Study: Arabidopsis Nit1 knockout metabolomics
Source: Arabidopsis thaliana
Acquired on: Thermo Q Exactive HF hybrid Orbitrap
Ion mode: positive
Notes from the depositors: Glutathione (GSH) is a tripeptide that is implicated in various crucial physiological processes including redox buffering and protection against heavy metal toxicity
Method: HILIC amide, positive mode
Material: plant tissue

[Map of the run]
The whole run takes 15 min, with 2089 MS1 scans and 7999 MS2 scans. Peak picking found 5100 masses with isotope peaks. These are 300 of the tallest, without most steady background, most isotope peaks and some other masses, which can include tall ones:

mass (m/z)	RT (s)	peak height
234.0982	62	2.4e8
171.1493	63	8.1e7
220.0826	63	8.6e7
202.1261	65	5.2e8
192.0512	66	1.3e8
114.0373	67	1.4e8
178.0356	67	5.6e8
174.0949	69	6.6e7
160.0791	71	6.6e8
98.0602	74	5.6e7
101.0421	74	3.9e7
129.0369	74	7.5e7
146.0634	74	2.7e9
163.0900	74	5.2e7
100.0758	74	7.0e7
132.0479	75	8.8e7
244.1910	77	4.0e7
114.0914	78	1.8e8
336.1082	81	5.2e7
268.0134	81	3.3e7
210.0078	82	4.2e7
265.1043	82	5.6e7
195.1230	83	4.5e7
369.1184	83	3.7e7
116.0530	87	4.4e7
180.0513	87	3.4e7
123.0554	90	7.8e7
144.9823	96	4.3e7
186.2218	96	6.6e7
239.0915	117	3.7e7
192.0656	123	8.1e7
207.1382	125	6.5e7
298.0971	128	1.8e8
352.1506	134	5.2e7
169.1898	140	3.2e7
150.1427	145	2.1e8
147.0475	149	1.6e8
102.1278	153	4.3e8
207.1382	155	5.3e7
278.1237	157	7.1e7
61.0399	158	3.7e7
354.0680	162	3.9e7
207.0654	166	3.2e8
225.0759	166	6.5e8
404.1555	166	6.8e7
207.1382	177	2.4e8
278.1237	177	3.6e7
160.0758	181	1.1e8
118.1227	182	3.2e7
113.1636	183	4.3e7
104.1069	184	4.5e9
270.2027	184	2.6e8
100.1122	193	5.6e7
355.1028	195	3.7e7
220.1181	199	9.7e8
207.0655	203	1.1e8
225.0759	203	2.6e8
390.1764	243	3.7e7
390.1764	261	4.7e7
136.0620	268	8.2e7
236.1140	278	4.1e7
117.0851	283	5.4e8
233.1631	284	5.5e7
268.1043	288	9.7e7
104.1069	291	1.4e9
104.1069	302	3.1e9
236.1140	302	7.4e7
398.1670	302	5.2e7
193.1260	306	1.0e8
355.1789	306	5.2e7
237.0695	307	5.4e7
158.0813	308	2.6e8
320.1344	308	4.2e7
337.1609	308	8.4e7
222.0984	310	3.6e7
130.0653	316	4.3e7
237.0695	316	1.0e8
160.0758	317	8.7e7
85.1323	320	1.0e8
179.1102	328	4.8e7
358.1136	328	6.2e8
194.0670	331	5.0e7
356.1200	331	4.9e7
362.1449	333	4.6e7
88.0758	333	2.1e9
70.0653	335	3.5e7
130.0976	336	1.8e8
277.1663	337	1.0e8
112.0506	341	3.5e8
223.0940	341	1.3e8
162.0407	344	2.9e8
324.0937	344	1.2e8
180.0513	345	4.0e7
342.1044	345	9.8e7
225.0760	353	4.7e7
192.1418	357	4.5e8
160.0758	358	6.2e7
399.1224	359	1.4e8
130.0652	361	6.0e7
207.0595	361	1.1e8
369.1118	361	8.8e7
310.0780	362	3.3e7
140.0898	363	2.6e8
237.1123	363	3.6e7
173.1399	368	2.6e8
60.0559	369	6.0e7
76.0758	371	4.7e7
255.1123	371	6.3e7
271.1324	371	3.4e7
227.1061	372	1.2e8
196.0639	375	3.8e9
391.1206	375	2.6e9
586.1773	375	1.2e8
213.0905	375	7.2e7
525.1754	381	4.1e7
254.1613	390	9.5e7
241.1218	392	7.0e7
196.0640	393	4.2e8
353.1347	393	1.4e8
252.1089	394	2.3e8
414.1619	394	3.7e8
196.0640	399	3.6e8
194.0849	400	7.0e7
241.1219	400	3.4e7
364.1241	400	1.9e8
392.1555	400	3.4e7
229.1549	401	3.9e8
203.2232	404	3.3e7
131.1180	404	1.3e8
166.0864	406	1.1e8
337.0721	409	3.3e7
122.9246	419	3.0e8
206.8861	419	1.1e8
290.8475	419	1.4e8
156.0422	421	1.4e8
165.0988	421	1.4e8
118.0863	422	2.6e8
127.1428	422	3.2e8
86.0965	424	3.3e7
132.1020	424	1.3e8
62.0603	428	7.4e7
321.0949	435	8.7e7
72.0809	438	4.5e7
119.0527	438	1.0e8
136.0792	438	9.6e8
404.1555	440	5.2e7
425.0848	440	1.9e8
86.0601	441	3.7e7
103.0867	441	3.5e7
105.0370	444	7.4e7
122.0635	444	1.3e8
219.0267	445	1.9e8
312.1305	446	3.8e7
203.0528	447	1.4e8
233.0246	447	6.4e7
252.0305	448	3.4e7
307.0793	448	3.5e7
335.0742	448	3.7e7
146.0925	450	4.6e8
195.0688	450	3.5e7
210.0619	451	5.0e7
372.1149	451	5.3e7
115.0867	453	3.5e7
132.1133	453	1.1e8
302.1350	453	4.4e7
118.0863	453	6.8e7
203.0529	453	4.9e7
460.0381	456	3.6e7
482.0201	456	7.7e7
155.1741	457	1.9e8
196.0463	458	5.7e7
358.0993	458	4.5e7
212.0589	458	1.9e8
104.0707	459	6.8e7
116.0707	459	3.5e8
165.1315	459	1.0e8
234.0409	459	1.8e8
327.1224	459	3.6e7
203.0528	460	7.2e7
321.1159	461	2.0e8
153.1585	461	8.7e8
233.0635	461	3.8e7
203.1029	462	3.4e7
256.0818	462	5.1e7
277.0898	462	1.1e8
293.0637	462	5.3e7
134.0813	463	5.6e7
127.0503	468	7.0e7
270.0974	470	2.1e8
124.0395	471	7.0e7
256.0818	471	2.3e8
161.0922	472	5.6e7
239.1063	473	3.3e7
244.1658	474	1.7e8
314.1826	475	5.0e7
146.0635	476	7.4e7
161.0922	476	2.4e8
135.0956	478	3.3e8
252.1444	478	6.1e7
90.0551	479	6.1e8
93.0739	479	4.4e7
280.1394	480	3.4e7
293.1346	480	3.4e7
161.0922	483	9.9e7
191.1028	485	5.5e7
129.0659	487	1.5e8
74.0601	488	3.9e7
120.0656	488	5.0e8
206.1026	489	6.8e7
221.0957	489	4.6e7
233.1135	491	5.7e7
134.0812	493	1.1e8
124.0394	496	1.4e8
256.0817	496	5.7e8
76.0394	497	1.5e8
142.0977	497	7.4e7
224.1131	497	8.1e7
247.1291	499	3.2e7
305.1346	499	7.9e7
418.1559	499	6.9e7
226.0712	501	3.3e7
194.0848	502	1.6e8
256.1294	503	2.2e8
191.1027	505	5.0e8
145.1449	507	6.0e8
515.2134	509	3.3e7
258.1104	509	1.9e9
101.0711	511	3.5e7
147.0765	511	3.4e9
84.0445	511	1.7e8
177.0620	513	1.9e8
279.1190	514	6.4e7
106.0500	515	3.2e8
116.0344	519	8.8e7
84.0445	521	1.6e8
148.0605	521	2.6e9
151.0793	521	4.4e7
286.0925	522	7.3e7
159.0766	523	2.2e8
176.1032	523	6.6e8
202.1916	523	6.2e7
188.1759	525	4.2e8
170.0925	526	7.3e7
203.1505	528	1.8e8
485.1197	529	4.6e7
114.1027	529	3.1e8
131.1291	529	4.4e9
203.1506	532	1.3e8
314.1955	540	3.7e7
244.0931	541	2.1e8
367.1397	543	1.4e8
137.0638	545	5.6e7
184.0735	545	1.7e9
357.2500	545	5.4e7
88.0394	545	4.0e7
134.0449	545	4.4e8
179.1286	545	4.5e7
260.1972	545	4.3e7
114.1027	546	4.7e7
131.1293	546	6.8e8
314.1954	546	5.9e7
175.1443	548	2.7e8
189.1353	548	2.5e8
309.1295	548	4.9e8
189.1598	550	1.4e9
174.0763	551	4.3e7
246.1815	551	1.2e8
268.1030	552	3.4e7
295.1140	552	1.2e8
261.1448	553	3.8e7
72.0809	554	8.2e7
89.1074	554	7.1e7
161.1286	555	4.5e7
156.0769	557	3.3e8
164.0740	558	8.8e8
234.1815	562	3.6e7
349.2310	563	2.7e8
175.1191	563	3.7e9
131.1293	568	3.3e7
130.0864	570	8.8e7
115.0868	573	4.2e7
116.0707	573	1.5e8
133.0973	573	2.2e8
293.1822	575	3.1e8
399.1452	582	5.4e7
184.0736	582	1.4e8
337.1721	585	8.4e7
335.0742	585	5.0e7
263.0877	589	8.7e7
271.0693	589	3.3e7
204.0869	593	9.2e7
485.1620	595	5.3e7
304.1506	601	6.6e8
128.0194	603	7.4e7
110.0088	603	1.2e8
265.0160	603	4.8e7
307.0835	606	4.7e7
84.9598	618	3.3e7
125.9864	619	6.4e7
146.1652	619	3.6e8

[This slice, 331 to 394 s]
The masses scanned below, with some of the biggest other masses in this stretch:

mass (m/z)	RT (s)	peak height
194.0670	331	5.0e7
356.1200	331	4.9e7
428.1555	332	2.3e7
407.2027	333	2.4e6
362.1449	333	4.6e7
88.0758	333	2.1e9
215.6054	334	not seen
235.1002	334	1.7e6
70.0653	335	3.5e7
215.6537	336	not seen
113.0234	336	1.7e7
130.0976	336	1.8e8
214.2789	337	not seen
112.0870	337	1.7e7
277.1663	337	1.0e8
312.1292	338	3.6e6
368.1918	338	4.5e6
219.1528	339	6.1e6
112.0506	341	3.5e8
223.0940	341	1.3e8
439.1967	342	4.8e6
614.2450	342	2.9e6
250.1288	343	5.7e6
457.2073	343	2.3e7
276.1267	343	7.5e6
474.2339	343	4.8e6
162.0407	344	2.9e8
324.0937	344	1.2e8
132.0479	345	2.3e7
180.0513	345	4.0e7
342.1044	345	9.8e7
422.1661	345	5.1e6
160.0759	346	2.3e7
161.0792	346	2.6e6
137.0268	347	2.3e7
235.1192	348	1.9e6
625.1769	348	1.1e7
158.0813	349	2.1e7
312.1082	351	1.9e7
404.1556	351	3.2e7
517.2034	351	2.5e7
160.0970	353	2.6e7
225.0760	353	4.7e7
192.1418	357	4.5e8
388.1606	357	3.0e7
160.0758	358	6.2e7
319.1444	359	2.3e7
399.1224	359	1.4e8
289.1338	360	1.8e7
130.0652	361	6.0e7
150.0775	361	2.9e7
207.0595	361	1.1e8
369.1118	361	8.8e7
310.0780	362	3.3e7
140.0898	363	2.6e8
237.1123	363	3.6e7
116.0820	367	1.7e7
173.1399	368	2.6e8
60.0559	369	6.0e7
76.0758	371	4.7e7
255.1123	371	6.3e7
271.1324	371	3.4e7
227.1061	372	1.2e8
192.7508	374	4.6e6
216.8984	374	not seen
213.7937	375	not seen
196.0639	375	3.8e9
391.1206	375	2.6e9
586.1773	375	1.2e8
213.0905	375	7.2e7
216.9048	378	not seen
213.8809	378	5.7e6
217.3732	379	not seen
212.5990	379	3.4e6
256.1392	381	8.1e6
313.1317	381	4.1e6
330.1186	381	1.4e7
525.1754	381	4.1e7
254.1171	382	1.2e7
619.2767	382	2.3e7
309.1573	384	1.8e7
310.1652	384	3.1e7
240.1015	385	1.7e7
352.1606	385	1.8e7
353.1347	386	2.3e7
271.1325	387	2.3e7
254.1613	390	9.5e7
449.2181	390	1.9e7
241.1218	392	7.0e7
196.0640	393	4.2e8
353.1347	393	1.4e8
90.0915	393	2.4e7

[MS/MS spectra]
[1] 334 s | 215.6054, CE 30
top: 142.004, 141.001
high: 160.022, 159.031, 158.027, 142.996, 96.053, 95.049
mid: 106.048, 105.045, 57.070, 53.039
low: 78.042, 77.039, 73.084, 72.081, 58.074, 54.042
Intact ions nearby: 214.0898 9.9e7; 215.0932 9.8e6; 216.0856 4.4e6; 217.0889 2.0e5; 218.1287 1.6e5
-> No confident formula. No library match.

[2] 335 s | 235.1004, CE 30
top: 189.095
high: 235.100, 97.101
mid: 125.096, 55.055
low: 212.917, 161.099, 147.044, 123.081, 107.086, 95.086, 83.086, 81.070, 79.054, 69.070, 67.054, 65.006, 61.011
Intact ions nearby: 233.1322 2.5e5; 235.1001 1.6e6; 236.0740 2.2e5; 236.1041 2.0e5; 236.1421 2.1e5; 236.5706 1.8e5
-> C10H19O4S+; most likely C10H18O4S as [M+H]+. No structure assigned. Confidence 0.98.
Peak assignments:
  m/z 55.055 C4H7+
  m/z 65.006 CH5OS+
  m/z 67.054 C5H7+
  m/z 81.070 C6H9+
  m/z 83.086 C6H11+
  m/z 95.086 C7H11+
  m/z 97.101 C7H13+
  m/z 107.086 C8H11+
  m/z 123.081 C8H11O+
  m/z 125.096 C8H13O+
  m/z 161.099 C8H17OS+ (C2H2O3 lost)
  m/z 189.095 C9H17O2S+ (CH2O2 lost)
  m/z 235.100 C10H19O4S+ precursor

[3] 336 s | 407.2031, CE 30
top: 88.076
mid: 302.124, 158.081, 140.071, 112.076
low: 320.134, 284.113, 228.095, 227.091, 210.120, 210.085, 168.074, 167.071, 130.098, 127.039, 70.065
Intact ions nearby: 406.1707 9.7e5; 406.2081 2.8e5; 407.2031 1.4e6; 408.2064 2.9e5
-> Tentative formulas, best first: C17H31N2O9+ 0.61. If C17H31N2O9+: fragment formulas: 320.134 C13H22NO8+, 302.124 C13H20NO7+, 167.071 C9H11O3+, 158.081 C7H12NO3+, 140.071 C7H10NO2+, 112.076 C6H10NO+, 88.076 C4H10NO+, 70.065 C4H8N+. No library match.

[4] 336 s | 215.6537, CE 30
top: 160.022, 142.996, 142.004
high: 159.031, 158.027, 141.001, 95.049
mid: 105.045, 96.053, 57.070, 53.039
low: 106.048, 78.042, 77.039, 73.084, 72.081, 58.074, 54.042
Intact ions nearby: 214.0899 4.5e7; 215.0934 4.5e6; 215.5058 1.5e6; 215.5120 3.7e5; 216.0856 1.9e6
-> No confident formula. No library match.

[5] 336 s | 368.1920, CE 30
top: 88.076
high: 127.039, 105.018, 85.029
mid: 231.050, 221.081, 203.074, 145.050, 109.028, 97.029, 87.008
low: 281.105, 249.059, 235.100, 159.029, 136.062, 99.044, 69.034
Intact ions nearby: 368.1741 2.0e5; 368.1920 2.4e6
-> Composition C15H30NO9+; not identified further. Confidence 0.96. Likely class: Fatty Acyls.
Peak assignments:
  m/z 69.034 C4H5O+
  m/z 85.029 C4H5O2+
  m/z 87.008 C3H3O3+
  m/z 97.029 C5H5O2+
  m/z 99.044 C5H7O2+
  m/z 105.018 C3H5O4+
  m/z 109.028 C6H5O2+
  m/z 127.039 C6H7O3+
  m/z 145.050 C6H9O4+
  m/z 159.029 C6H7O5+
  m/z 221.081 C12H13O4+

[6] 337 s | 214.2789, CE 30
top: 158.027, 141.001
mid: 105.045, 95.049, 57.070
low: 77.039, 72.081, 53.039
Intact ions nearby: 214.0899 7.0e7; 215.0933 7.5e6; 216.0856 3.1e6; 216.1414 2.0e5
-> No confident formula. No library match.

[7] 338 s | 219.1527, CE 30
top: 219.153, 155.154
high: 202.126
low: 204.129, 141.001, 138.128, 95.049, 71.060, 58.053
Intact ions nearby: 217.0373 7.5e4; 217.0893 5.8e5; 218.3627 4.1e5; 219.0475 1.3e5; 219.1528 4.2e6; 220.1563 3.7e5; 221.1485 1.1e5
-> C10H23N2OS+; most likely C10H22N2OS as [M+H]+. No structure assigned. Confidence 1.00.
Peak assignments:
  m/z 71.060 C3H7N2+
  m/z 138.128 C9H16N+
  m/z 155.154 C9H19N2+ (CH4OS lost)
  m/z 202.126 C10H20NOS+ (NH3 lost)
  m/z 219.153 C10H23N2OS+ precursor
Ranked candidates for C10H22N2OS [M+H]+:
  19% C[S+]([O-])CCCCCCCCC(=N)N (in silico)
  3% C[S+]([O-])CCCCCCCCC=NN (in silico)
  78% not listed

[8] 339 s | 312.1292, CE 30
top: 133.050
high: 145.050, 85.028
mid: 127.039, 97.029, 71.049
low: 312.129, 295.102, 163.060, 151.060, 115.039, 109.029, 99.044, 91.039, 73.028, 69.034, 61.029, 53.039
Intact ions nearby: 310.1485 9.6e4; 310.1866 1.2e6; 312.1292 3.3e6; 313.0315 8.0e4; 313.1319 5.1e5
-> C11H22NO9+; most likely C11H18O9 as [M+NH4]+. No structure assigned. Confidence 0.99. Likely class: Organooxygen compounds.
Peak assignments:
  m/z 61.029 C2H5O2+
  m/z 69.034 C4H5O+
  m/z 71.049 C4H7O+
  m/z 85.028 C4H5O2+
  m/z 91.039 C3H7O3+
  m/z 97.029 C5H5O2+
  m/z 109.029 C6H5O2+
  m/z 127.039 C6H7O3+
  m/z 133.050 C5H9O4+
  m/z 145.050 C6H9O4+
  m/z 163.060 C6H11O5+
  m/z 312.129 C11H22NO9+ precursor

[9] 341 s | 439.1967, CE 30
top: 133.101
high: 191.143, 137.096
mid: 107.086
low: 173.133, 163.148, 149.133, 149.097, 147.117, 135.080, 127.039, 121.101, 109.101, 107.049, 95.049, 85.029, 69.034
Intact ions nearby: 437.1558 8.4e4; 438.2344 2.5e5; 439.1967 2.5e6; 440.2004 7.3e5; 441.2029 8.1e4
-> Composition C22H31O9+; not identified further. Confidence 0.94.
Peak assignments:
  m/z 107.086 C8H11+
  m/z 121.101 C9H13+
  m/z 127.039 C6H7O3+
  m/z 133.101 C10H13+
  m/z 135.080 C9H11O+
  m/z 137.096 C9H13O+
  m/z 149.133 C11H17+
  m/z 173.133 C13H17+
  m/z 191.143 C13H19O+

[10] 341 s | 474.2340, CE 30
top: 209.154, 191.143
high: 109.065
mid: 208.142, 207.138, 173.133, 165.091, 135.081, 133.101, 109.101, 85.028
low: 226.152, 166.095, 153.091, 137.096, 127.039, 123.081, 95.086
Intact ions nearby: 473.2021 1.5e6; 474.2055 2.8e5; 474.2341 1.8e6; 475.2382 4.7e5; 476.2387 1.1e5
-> C22H36NO10+; most likely C22H32O10 as [M+NH4]+. No structure assigned. Confidence 0.98.
Peak assignments:
  m/z 85.028 C4H5O2+
  m/z 95.086 C7H11+
  m/z 109.065 C7H9O+
  m/z 109.101 C8H13+
  m/z 123.081 C8H11O+
  m/z 127.039 C6H7O3+
  m/z 133.101 C10H13+
  m/z 135.081 C9H11O+
  m/z 137.096 C9H13O+
  m/z 153.091 C9H13O2+
  m/z 165.091 C10H13O2+
  m/z 173.133 C13H17+
  m/z 191.143 C13H19O+
  m/z 207.138 C13H19O2+
  m/z 209.154 C13H21O2+

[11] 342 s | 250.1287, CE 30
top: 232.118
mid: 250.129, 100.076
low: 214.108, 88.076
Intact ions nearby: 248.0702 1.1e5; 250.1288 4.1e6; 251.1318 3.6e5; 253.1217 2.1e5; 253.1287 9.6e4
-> C10H20NO6+; most likely C10H19NO6 as [M+H]+. No structure assigned. Confidence 0.99.
Peak assignments:
  m/z 100.076 C5H10NO+
  m/z 214.108 C10H16NO4+ (2 H2O lost)
  m/z 232.118 C10H18NO5+ (H2O lost)
  m/z 250.129 C10H20NO6+ precursor
Ranked candidates for C10H19NO6 [M+H]+:
  25% 1-deoxy-1-(4-morpholinyl)-alpha-d-fructopyranose, OC1COC(O)(CN2CCOCC2)C(O)C1O
  8% OCC1OC(O)(CN2CCOCC2)C(O)C1O
  3% OCC1OC(O)C(N2CCOCC2)C(O)C1O (in silico)
  64% not listed

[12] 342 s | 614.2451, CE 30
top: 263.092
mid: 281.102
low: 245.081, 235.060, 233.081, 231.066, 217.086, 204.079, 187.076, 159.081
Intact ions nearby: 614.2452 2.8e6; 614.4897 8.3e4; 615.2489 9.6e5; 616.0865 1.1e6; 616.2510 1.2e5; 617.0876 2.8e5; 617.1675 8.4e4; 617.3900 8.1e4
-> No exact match. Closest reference: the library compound, COc1cc(C2c3cc(OC)c(OC4OC(CO)C(O)C(O)C4O)c(OC)c3CC(CO)C2CO)cc(OC)c1O ([M+NH4]+ 600.2651), shifted by +13.9793 (+O -H2). Likely C28H36O14, observed as [M+NH4]+. Probably CH2 oxidized to a carbonyl; the site is not known. The link is tentative.
Peak assignments:
  m/z 159.081 C11H11O+
  m/z 187.076 C12H11O2+
  m/z 217.086 C13H13O3+
  m/z 231.066 C13H11O4+
  m/z 233.081 C13H13O4+
  m/z 245.081 C14H13O4+
  m/z 263.092 C14H15O5+
  m/z 281.102 C14H17O6+

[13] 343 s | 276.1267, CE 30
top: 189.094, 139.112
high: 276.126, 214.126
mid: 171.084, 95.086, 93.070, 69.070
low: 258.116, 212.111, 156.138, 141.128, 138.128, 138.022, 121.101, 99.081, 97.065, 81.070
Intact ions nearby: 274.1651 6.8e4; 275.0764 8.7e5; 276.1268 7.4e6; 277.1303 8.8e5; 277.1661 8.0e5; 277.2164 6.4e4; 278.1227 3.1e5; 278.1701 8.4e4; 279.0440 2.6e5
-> Composition C12H22NO4S+; not identified further. Confidence 0.97. Likely class: Carboxylic acids and derivatives.
Peak assignments:
  m/z 69.070 C5H9+
  m/z 81.070 C6H9+
  m/z 93.070 C7H9+
  m/z 95.086 C7H11+
  m/z 97.065 C6H9O+
  m/z 99.081 C6H11O+
  m/z 121.101 C9H13+
  m/z 138.022 C3H8NO3S+
  m/z 138.128 C9H16N+
  m/z 139.112 C9H15O+
  m/z 141.128 C9H17O+
  m/z 156.138 C9H18NO+
  m/z 171.084 C9H15OS+
  m/z 189.094 C9H17O2S+ (C3H5NO2 lost)
  m/z 212.111 C11H18NOS+ (CH2O2 + H2O lost)
  m/z 214.126 C11H20NOS+ (CH2O3 lost)
  m/z 258.116 C12H20NO3S+ (H2O lost)
  m/z 276.126 C12H22NO4S+ precursor

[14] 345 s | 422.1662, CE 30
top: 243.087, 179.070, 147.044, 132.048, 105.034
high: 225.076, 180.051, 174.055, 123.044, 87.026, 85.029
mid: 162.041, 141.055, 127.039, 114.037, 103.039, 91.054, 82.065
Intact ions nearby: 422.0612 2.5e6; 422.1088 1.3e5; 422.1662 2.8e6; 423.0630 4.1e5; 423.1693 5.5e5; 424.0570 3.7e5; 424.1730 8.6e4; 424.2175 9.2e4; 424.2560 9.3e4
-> Composition C17H28NO11+; not identified further. Confidence 0.99.
Peak assignments:
  m/z 85.029 C4H5O2+
  m/z 91.054 C7H7+
  m/z 103.039 C4H7O3+
  m/z 105.034 C7H5O+
  m/z 123.044 C7H7O2+
  m/z 127.039 C6H7O3+
  m/z 141.055 C7H9O3+
  m/z 147.044 C9H7O2+
  m/z 162.041 C5H8NO5+
  m/z 174.055 C10H8NO2+
  m/z 179.070 C10H11O3+
  m/z 180.051 C5H10NO6+
  m/z 225.076 C11H13O5+
  m/z 243.087 C11H15O6+

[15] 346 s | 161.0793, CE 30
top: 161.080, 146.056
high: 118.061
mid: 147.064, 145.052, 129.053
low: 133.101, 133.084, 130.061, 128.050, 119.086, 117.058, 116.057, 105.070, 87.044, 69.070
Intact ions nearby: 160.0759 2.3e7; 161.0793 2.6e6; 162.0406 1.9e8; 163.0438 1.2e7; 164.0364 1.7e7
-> Composition C10H10NO+; not identified further. What was isolated is the M+1 isotope of that ion.

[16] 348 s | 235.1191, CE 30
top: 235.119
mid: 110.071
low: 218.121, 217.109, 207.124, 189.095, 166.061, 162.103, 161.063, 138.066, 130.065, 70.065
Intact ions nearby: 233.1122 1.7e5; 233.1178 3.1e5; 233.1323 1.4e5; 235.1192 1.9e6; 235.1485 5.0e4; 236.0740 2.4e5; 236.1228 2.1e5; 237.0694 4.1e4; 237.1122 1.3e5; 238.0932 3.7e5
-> Cyclo(his-pro), C11H14N4O2, [M+H]+, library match (level 2). SMILES O=C1NC(Cc2cnc[nH]2)C(=O)N2CCCC12 Stereochemistry is not determined. (Organic acids and derivatives > Carboxylic acids and derivatives).
Peak assignments:
  m/z 70.065 C4H8N+ pyrrolinium (proline/pyrrolidine immonium)
  m/z 110.071 C5H8N3+ histidine immonium
  m/z 138.066 C6H8N3O+ (C5H7NO lost)
  m/z 162.103 C9H12N3+ (C2H3NO2 lost)
  m/z 166.061 C7H8N3O2+ (C4H7N lost)
  m/z 207.124 C10H15N4O+ (CO lost)
  m/z 217.109 C11H13N4O+ (H2O lost)
  m/z 235.119 C11H15N4O2+ precursor

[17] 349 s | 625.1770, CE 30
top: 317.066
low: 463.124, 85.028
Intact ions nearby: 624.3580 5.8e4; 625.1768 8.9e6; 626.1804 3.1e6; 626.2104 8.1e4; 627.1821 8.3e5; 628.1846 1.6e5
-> Composition C28H33O16+; not identified further. Confidence 1.00. Likely class: Flavonoids.
Peak assignments:
  m/z 85.028 C4H5O2+
  m/z 317.066 C16H13O7+
  m/z 463.124 C22H23O11+

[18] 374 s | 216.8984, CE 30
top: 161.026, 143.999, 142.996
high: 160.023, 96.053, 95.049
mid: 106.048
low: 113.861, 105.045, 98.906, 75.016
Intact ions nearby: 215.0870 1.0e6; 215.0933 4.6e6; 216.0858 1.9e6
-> No confident formula. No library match.

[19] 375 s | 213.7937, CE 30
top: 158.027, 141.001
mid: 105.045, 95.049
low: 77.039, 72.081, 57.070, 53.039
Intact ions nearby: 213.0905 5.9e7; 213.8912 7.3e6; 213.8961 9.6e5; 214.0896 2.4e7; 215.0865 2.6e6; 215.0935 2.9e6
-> No confident formula. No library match.

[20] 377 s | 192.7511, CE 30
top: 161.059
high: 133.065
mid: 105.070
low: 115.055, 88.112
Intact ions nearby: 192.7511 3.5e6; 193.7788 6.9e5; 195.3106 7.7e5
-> No confident formula. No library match.

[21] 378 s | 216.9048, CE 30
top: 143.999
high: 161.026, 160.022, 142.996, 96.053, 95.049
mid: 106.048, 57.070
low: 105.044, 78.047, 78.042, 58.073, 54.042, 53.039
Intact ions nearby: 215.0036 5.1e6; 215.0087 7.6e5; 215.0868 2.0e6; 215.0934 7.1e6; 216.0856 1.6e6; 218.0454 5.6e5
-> No confident formula. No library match.

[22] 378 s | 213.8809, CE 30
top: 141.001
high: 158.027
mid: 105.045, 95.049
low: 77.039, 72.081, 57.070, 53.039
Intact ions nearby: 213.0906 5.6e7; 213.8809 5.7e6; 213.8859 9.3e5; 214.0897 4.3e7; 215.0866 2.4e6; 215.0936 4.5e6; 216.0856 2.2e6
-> No confident formula. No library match. The spectrum may be mixed.

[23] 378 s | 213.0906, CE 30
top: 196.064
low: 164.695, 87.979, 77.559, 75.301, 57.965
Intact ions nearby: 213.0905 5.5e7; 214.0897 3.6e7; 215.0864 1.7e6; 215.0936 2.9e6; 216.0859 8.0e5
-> Composition C6H17N2O4S+; not identified further. Confidence 0.92.
Peak assignments:
  m/z 196.064 C6H14NO4S+ (NH3 lost)

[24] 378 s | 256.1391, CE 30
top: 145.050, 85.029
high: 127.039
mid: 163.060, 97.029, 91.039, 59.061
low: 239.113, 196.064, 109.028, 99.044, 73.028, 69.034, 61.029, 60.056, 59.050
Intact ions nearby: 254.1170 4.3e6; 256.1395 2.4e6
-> [M+NH4]+ of C9H18O7; a weak lead is 2-Hydroxypropyl beta-D-glucopyranoside, CC(O)COC1OC(CO)C(O)C(O)C1O or something close to it. Confidence 0.54. Likely class: Organooxygen compounds.
Peak assignments:
  m/z 61.029 C2H5O2+
  m/z 69.034 C4H5O+
  m/z 85.029 C4H5O2+
  m/z 91.039 C3H7O3+
  m/z 97.029 C5H5O2+
  m/z 99.044 C5H7O2+
  m/z 109.028 C6H5O2+
  m/z 127.039 C6H7O3+
  m/z 145.050 C6H9O4+
  m/z 163.060 C6H11O5+
  m/z 239.113 C9H19O7+ (NH3 lost)
Ranked candidates for C9H18O7 [M+NH4]+:
  24% 2-Hydroxypropyl beta-D-glucopyranoside, CC(O)COC1OC(CO)C(O)C(O)C1O
  76% not listed

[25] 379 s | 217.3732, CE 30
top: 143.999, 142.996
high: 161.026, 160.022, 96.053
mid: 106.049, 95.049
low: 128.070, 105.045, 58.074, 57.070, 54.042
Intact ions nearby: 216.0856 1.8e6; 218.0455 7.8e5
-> No confident formula. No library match.

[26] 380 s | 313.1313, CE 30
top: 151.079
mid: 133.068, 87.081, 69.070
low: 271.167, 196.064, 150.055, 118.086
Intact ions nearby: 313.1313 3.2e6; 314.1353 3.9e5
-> C12H25O7S+; most likely C12H24O7S as [M+H]+. No structure assigned. Confidence 0.76.
Peak assignments:
  m/z 69.070 C5H9+
  m/z 87.081 C5H11O+
  m/z 133.068 C6H13OS+
  m/z 151.079 C6H15O2S+
Ranked candidates for C12H24O7S [M+H]+:
  14% C[S+]([O-])CCCCCOC1OC(CO)C(O)C(O)C1O (in silico)
  86% not listed

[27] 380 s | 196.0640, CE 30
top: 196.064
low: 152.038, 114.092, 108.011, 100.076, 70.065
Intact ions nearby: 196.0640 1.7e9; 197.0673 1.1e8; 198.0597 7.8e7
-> Appears at about the same time as scan 23, and the two masses fit one molecule, C6H13NO4S, as [M+NH4]+ there and [M+H]+ here. Level 2: MES | C6H13NO4S | [M+H]+ | O=S(=O)(O)CCN1CCOCC1. (Organoheterocyclic compounds / Oxazinanes).
Peak assignments:
  m/z 70.065 C4H8N+
  m/z 100.076 C5H10NO+ methylene-morpholinium
  m/z 108.011 C2H6NO2S+ (C4H8O2 lost)
  m/z 114.092 C6H12NO+ (H2O3S lost)
  m/z 152.038 C4H10NO3S+ (C2H4O lost)
  m/z 196.064 C6H14NO4S+ precursor

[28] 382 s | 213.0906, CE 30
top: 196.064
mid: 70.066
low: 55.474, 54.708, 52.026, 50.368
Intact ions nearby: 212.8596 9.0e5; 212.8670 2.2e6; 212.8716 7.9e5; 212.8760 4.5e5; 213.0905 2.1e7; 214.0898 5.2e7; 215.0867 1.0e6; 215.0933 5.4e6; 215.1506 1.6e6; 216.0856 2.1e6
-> Elutes with scan 27, and together they fit one molecule, C6H13NO4S, as [M+H]+ there and [M+NH4]+ here. That would make the ion C6H17N2O4S+.
Peak assignments:
  m/z 70.066 C4H8N+
  m/z 196.064 C6H14NO4S+ (NH3 lost)

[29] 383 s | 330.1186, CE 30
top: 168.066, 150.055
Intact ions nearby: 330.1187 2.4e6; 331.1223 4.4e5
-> C14H20NO8+; most likely C14H19NO8 as [M+H]+. No structure assigned. Confidence 0.96.
Peak assignments:
  m/z 150.055 C8H8NO2+
  m/z 168.066 C8H10NO3+

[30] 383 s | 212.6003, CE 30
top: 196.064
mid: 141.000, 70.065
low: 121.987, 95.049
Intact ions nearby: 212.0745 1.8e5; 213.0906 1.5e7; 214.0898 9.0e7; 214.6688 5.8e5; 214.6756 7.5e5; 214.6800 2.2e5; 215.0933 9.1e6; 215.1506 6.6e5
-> No confident formula. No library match.

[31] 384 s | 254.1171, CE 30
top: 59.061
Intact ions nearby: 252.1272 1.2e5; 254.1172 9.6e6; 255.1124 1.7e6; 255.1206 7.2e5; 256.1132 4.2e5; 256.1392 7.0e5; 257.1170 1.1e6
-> Tentative composition C8H20N3O4S+. This scan alone may not settle the call. Confidence 0.79.
Peak assignments:
  m/z 59.061 C2H7N2+

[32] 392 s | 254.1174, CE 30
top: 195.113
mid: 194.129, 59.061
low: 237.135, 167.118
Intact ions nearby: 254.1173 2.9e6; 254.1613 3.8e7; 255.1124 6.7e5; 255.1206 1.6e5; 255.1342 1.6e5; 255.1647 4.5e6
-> Tentative composition C8H20N3O4S+. This scan alone may not settle the call. The spectrum may be mixed.

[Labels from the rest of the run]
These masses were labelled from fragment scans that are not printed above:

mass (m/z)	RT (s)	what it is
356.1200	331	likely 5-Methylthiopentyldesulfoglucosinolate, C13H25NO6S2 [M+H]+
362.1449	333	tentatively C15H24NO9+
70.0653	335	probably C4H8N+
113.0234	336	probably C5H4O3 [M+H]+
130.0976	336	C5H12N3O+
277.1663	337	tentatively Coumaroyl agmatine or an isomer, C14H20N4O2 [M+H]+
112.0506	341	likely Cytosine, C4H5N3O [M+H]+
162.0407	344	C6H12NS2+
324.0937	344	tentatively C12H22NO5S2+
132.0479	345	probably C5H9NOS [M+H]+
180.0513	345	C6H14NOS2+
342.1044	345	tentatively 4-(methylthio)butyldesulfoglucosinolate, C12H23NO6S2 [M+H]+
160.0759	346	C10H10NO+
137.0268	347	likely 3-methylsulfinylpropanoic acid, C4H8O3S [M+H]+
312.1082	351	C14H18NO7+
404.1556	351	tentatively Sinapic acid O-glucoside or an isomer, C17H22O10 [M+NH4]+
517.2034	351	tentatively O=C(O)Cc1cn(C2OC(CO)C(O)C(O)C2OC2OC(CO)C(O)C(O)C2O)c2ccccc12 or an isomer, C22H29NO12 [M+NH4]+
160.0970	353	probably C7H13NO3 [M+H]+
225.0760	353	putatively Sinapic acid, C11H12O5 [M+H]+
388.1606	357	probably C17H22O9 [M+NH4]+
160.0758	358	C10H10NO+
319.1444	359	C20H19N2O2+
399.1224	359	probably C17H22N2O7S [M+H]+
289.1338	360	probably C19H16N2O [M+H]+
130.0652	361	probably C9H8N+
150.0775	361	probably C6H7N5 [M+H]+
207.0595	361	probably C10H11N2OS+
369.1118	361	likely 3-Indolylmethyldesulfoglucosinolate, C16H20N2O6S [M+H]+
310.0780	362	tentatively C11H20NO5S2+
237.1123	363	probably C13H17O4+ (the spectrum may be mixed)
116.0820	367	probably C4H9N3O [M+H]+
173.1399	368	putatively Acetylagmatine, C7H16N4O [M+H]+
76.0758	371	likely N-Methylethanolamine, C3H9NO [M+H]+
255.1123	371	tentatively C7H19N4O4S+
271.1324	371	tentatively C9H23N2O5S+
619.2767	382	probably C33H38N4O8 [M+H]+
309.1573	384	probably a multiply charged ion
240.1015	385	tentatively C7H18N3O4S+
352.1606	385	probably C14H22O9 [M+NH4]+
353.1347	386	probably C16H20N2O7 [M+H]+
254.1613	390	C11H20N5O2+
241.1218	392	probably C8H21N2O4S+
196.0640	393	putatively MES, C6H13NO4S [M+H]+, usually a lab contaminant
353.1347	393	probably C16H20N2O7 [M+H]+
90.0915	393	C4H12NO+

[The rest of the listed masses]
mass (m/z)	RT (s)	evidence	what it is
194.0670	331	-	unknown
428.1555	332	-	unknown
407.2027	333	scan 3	unknown
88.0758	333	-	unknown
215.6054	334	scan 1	unknown
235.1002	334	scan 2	probably C10H18O4S [M+H]+
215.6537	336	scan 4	unknown
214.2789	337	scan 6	unknown
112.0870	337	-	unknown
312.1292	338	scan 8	probably C11H18O9 [M+NH4]+
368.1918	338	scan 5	C15H30NO9+
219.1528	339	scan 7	probably C10H22N2OS [M+H]+
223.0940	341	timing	probably [2M+H]+ of the molecule that gives 112.0506 (likely Cytosine)
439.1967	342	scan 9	C22H31O9+
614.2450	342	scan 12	probably C28H36O14 [M+NH4]+
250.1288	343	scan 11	probably C10H19NO6 [M+H]+
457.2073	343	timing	probably [M+H]+ of the molecule that gives 474.2339 (C22H32O10)
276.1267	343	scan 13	C12H22NO4S+
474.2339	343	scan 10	probably C22H32O10 [M+NH4]+
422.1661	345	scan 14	C17H28NO11+
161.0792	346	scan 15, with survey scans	probably an isotope peak of 160.0759
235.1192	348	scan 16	putatively Cyclo(his-pro), C11H14N4O2 [M+H]+
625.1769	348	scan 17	C28H33O16+
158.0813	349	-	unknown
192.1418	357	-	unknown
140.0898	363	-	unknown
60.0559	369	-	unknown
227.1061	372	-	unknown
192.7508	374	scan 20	unknown
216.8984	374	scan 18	unknown
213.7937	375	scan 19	unknown
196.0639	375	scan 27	putatively MES, C6H13NO4S [M+H]+, usually a lab contaminant
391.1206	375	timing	probably [2M+H]+ of the molecule that gives 196.0639 (putatively MES), usually a lab contaminant
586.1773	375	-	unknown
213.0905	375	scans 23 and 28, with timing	probably [M+NH4]+ of the molecule that gives 196.0639 (putatively MES), usually a lab contaminant
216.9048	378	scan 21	unknown
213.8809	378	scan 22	unknown
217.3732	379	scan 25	unknown
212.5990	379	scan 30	unknown
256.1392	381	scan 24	tentatively 2-Hydroxypropyl beta-D-glucopyranoside or an isomer, C9H18O7 [M+NH4]+
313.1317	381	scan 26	probably C12H24O7S [M+H]+
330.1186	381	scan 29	probably C14H19NO8 [M+H]+
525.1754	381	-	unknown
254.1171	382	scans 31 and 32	tentatively C8H20N3O4S+
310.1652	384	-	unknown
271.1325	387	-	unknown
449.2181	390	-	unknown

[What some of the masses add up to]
- At 341 s, 2 masses probably come from one molecule, likely Cytosine (C4H5N3O): 112.0506 [M+H]+ and 223.0940 [2M+H]+.
- At 343 s, 2 masses probably come from one molecule, C22H32O10: 474.2339 [M+NH4]+ and 457.2073 [M+H]+.
- At 375 s, 3 masses probably come from one molecule, putatively MES (C6H13NO4S), usually a lab contaminant: 196.0639 [M+H]+, 213.0905 [M+NH4]+ and 391.1206 [2M+H]+.